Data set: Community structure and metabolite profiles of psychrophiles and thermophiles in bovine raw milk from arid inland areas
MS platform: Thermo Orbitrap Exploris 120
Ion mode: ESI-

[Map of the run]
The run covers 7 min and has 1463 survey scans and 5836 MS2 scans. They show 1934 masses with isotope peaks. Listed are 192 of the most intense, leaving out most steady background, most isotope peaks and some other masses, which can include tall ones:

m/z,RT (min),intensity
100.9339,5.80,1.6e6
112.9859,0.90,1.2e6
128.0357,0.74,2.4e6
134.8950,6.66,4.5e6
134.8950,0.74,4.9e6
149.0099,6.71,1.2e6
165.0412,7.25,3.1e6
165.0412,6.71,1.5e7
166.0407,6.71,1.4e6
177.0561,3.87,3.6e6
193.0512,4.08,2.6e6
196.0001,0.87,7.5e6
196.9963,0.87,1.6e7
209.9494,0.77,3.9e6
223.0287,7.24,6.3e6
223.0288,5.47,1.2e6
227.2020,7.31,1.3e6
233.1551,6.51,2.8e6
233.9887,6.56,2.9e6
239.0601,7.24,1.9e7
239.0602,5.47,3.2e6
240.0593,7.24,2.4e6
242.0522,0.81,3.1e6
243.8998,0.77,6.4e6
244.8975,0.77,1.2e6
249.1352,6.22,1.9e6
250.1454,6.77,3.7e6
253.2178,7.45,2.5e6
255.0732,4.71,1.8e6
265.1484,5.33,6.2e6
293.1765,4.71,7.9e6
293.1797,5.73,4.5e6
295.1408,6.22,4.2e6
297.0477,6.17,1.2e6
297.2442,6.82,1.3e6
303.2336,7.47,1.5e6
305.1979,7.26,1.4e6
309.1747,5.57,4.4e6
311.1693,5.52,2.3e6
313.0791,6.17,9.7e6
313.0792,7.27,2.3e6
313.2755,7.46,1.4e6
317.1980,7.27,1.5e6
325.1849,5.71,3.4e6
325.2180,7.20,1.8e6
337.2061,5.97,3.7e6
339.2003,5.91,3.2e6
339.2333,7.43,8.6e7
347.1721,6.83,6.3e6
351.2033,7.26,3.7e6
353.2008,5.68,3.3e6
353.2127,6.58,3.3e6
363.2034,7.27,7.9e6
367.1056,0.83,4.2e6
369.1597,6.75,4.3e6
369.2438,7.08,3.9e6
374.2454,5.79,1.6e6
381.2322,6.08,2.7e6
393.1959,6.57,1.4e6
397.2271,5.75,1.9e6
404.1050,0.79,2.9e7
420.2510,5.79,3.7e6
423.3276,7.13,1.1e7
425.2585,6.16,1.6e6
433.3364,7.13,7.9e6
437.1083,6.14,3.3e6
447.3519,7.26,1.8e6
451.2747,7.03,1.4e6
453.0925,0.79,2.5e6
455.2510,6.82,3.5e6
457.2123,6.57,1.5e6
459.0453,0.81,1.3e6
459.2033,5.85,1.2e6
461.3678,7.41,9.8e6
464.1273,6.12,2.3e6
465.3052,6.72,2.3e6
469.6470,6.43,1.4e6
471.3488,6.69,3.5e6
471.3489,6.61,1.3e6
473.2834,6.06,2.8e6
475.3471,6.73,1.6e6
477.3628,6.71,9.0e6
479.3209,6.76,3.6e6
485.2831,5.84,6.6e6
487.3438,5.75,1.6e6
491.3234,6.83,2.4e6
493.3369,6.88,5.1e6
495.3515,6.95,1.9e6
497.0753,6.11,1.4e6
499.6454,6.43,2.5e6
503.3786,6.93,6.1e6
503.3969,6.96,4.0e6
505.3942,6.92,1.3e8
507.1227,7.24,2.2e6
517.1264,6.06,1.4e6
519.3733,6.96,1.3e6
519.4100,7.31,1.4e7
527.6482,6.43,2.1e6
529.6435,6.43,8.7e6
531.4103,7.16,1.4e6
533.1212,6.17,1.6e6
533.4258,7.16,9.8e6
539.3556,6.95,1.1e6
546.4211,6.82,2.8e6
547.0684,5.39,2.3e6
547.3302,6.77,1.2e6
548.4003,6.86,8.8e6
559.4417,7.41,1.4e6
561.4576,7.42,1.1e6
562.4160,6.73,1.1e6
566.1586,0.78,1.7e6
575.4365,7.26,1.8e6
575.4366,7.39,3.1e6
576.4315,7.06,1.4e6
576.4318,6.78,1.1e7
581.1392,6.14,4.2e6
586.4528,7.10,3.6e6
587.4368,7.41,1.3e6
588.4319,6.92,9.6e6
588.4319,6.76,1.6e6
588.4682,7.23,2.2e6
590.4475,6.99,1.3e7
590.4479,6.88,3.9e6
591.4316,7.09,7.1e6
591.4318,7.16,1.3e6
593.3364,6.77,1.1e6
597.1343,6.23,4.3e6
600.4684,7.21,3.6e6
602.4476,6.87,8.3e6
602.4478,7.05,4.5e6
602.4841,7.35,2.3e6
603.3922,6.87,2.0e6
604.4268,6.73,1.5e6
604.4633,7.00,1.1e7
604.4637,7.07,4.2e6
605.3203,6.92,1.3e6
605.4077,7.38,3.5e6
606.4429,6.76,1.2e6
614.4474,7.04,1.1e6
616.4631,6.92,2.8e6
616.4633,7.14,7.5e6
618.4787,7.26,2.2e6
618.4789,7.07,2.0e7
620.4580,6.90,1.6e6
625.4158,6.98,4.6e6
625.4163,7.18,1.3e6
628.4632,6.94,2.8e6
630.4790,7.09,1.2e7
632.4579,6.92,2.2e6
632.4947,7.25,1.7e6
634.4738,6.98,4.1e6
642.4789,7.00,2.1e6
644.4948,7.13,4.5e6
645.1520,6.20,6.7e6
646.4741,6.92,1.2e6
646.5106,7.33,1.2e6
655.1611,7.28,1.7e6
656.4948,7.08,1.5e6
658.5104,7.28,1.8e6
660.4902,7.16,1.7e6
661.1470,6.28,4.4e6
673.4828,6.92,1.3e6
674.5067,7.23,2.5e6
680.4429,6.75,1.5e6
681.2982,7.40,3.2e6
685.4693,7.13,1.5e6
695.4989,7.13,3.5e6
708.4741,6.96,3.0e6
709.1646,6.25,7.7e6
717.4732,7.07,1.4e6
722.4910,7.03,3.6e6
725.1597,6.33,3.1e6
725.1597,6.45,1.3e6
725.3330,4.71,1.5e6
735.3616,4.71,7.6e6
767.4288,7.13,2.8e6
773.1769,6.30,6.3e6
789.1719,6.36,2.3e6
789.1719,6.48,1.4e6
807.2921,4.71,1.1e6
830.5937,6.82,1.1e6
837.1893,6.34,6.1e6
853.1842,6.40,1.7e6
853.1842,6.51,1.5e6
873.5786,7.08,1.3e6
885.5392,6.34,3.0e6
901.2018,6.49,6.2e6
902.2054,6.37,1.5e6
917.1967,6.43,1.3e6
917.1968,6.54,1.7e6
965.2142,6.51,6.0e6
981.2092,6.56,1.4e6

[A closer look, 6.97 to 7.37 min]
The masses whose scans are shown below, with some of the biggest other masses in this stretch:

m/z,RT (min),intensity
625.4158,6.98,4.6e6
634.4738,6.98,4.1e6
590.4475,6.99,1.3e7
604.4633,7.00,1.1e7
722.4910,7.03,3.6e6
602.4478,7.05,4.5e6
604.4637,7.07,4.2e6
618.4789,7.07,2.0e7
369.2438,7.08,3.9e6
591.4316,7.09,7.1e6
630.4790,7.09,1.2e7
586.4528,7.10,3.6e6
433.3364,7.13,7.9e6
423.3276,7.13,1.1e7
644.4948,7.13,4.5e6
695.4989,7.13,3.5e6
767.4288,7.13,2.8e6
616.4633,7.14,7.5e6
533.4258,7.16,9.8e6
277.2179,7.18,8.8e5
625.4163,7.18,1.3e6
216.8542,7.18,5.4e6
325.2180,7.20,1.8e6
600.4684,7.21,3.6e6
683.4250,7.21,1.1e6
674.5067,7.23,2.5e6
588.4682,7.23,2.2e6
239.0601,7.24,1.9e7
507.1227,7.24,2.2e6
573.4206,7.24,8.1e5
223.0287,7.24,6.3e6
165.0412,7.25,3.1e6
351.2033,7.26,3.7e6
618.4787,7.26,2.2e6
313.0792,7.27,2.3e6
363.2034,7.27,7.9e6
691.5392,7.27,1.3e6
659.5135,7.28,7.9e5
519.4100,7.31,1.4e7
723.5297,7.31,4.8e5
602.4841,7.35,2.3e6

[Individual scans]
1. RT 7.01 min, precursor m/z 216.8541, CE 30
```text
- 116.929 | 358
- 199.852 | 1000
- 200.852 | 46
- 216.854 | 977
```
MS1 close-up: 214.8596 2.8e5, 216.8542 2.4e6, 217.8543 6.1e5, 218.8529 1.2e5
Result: Likely inorganic or metal-containing ion.

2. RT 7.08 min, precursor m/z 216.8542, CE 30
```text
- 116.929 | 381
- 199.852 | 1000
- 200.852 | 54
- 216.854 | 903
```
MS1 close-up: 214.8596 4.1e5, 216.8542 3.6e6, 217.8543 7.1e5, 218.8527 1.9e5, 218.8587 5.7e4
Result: Likely inorganic or metal-containing ion.

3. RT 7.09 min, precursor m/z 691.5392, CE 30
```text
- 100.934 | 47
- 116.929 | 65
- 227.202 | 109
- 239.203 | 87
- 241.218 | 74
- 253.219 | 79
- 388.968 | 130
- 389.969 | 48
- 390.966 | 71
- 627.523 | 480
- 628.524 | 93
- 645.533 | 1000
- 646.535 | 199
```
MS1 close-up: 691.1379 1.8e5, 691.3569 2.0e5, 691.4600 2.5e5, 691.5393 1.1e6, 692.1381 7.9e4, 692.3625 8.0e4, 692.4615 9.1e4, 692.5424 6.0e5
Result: Likely inorganic or metal-containing ion.

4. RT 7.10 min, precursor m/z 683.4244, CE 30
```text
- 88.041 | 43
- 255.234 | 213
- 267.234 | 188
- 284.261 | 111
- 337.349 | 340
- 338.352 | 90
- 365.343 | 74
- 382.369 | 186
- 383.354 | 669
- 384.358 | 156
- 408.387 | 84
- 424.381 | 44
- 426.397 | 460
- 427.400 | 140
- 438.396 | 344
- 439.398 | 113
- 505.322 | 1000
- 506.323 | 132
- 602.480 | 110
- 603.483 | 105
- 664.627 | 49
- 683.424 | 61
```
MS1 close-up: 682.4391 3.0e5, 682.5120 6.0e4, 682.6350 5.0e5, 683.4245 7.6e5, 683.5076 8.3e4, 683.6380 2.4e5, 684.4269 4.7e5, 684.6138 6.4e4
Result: Ranked ion formulas (unconfirmed): C37H64ClN2O5S-, score 0.11. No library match. The spectrum may be mixed.

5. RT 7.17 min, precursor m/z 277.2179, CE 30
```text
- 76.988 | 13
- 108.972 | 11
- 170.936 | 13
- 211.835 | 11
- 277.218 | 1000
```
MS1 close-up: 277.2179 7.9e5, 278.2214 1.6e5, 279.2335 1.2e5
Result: Ion formula probably C18H29O2-.

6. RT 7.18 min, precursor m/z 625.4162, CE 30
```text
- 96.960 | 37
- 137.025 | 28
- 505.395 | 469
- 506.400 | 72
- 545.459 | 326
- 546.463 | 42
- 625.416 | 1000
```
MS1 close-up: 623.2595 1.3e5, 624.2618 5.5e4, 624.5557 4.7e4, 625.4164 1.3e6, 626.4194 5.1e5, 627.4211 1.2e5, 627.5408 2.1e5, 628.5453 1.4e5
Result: Losses from the precursor: SO3 to 545.459. Ranked ion formulas (unconfirmed): C35H61O7S-, score 0.09. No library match.

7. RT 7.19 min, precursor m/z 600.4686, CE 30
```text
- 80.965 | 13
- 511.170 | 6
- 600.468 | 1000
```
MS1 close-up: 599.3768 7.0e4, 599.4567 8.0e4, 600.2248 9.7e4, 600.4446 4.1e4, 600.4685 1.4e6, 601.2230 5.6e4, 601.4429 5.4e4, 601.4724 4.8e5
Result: Ion formula probably C34H66NO5S-.

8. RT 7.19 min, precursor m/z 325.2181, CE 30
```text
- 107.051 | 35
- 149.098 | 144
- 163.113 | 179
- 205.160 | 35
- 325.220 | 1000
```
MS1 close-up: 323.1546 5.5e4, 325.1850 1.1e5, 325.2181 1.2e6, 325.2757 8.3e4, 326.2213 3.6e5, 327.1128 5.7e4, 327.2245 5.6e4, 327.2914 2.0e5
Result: Likely formula C22H30O2 ([M-H]-, ion C22H29O2-).
Chance of each structure for C22H30O2 [M-H]-:
- Cc1cc(Cc2cc(C)cc(C(C)(C)C)c2O)c(O)c(C(C)C)c1 (0.15)
- 2,4-ditert-butyl-6-[(2-hydroxy-5-methylphenyl)methyl]phenol, Cc1ccc(O)c(Cc2cc(C(C)(C)C)cc(C(C)(C)C)c2O)c1 (0.06)
- 2,6-ditert-butyl-4-[(2-hydroxy-5-methylphenyl)methyl]phenol, Cc1ccc(O)c(Cc2cc(C(C)(C)C)c(O)c(C(C)(C)C)c2)c1 (0.03)
- something else (0.76)

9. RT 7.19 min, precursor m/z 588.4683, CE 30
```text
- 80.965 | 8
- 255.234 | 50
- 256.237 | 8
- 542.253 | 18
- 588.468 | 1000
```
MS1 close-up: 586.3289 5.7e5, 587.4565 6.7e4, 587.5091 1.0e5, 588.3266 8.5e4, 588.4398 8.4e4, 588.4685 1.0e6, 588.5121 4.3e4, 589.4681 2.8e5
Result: Ion formula probably C33H66NO5S-.

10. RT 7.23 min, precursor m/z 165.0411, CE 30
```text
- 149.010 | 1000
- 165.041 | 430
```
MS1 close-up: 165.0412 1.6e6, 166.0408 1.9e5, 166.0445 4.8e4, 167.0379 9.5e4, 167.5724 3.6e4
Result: Ranked ion formulas (unconfirmed): C6H13OS2-, score 0.37. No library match.

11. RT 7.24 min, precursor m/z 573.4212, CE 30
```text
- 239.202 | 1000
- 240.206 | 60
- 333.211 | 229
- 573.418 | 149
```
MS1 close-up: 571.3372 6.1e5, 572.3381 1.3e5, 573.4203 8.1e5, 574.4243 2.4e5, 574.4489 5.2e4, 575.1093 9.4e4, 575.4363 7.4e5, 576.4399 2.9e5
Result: Ranked ion formulas (unconfirmed): C32H61O6S-, score 0.35. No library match.

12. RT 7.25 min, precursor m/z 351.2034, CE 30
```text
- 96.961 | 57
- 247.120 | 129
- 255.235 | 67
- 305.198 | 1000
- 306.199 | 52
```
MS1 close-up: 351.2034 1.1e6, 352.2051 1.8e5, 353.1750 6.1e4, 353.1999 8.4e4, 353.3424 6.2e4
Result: Losses from the precursor: CH2O2 to 305.198. Ion formula C16H31O8-; adduct and structure open. This scan alone may not settle the call.

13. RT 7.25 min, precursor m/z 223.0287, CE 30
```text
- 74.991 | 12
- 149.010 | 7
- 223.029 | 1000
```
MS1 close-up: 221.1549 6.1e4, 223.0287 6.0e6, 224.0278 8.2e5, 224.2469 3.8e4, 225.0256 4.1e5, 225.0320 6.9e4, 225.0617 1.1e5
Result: Ion formula probably C7H11O6S-.

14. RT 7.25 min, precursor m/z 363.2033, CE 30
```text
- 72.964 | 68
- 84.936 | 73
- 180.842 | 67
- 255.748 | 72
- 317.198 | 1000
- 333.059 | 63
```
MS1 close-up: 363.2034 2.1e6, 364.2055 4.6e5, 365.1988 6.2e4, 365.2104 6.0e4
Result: Losses from the precursor: CH2O2 to 317.198. Ion formula probably C17H31O8-.

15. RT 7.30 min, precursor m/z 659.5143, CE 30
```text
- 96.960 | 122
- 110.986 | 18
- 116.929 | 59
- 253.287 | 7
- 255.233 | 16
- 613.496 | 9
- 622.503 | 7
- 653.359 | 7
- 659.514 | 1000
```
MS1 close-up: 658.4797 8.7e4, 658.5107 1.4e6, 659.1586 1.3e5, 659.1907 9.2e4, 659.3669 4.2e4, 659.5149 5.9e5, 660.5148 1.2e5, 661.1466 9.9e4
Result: Ion formula probably C36H72N2O6P-.

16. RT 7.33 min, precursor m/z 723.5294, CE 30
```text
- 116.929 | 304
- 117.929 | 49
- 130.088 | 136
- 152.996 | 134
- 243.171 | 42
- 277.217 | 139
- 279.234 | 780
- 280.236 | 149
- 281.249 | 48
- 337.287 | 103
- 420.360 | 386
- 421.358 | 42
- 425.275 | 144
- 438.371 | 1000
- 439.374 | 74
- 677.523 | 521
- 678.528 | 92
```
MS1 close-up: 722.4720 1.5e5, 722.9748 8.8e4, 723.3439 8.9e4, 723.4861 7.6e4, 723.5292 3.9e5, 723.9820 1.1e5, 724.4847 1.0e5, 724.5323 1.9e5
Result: Losses from the precursor: CH2O2 to 677.523. Ion formula probably C37H76N2O9P-.

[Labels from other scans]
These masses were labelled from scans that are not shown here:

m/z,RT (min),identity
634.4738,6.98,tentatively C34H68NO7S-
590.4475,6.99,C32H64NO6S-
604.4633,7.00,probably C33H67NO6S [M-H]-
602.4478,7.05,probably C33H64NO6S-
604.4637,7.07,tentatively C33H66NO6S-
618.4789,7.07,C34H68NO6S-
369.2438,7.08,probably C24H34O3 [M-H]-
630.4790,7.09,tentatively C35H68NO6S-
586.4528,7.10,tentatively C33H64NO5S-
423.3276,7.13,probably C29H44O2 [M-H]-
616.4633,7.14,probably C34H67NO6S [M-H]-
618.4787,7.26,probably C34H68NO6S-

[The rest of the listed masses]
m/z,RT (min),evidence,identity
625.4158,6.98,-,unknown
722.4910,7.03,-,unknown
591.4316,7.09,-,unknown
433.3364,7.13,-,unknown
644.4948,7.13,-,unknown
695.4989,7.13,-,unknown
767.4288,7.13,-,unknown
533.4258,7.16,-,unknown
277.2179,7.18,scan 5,tentatively C18H29O2-
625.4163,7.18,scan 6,unknown
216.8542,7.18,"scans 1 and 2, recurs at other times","probably an inorganic or metal-containing ion (perhaps background, or a peak's tail)"
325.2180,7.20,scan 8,probably C22H30O2 [M-H]-
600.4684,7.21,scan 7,tentatively C34H66NO5S-
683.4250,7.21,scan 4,unknown
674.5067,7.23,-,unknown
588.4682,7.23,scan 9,tentatively C33H66NO5S-
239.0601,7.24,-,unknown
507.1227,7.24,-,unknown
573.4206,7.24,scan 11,unknown
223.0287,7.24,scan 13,tentatively C7H11O6S-
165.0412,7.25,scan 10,unknown
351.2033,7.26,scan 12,probably C16H31O8-
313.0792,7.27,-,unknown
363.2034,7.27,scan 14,tentatively C17H31O8-
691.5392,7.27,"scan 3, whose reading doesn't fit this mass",unknown
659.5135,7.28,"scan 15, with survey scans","probably an isotope peak of 658.5104, and not the ion that its scan alone suggests"
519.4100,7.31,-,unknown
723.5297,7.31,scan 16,tentatively C37H76N2O9P-
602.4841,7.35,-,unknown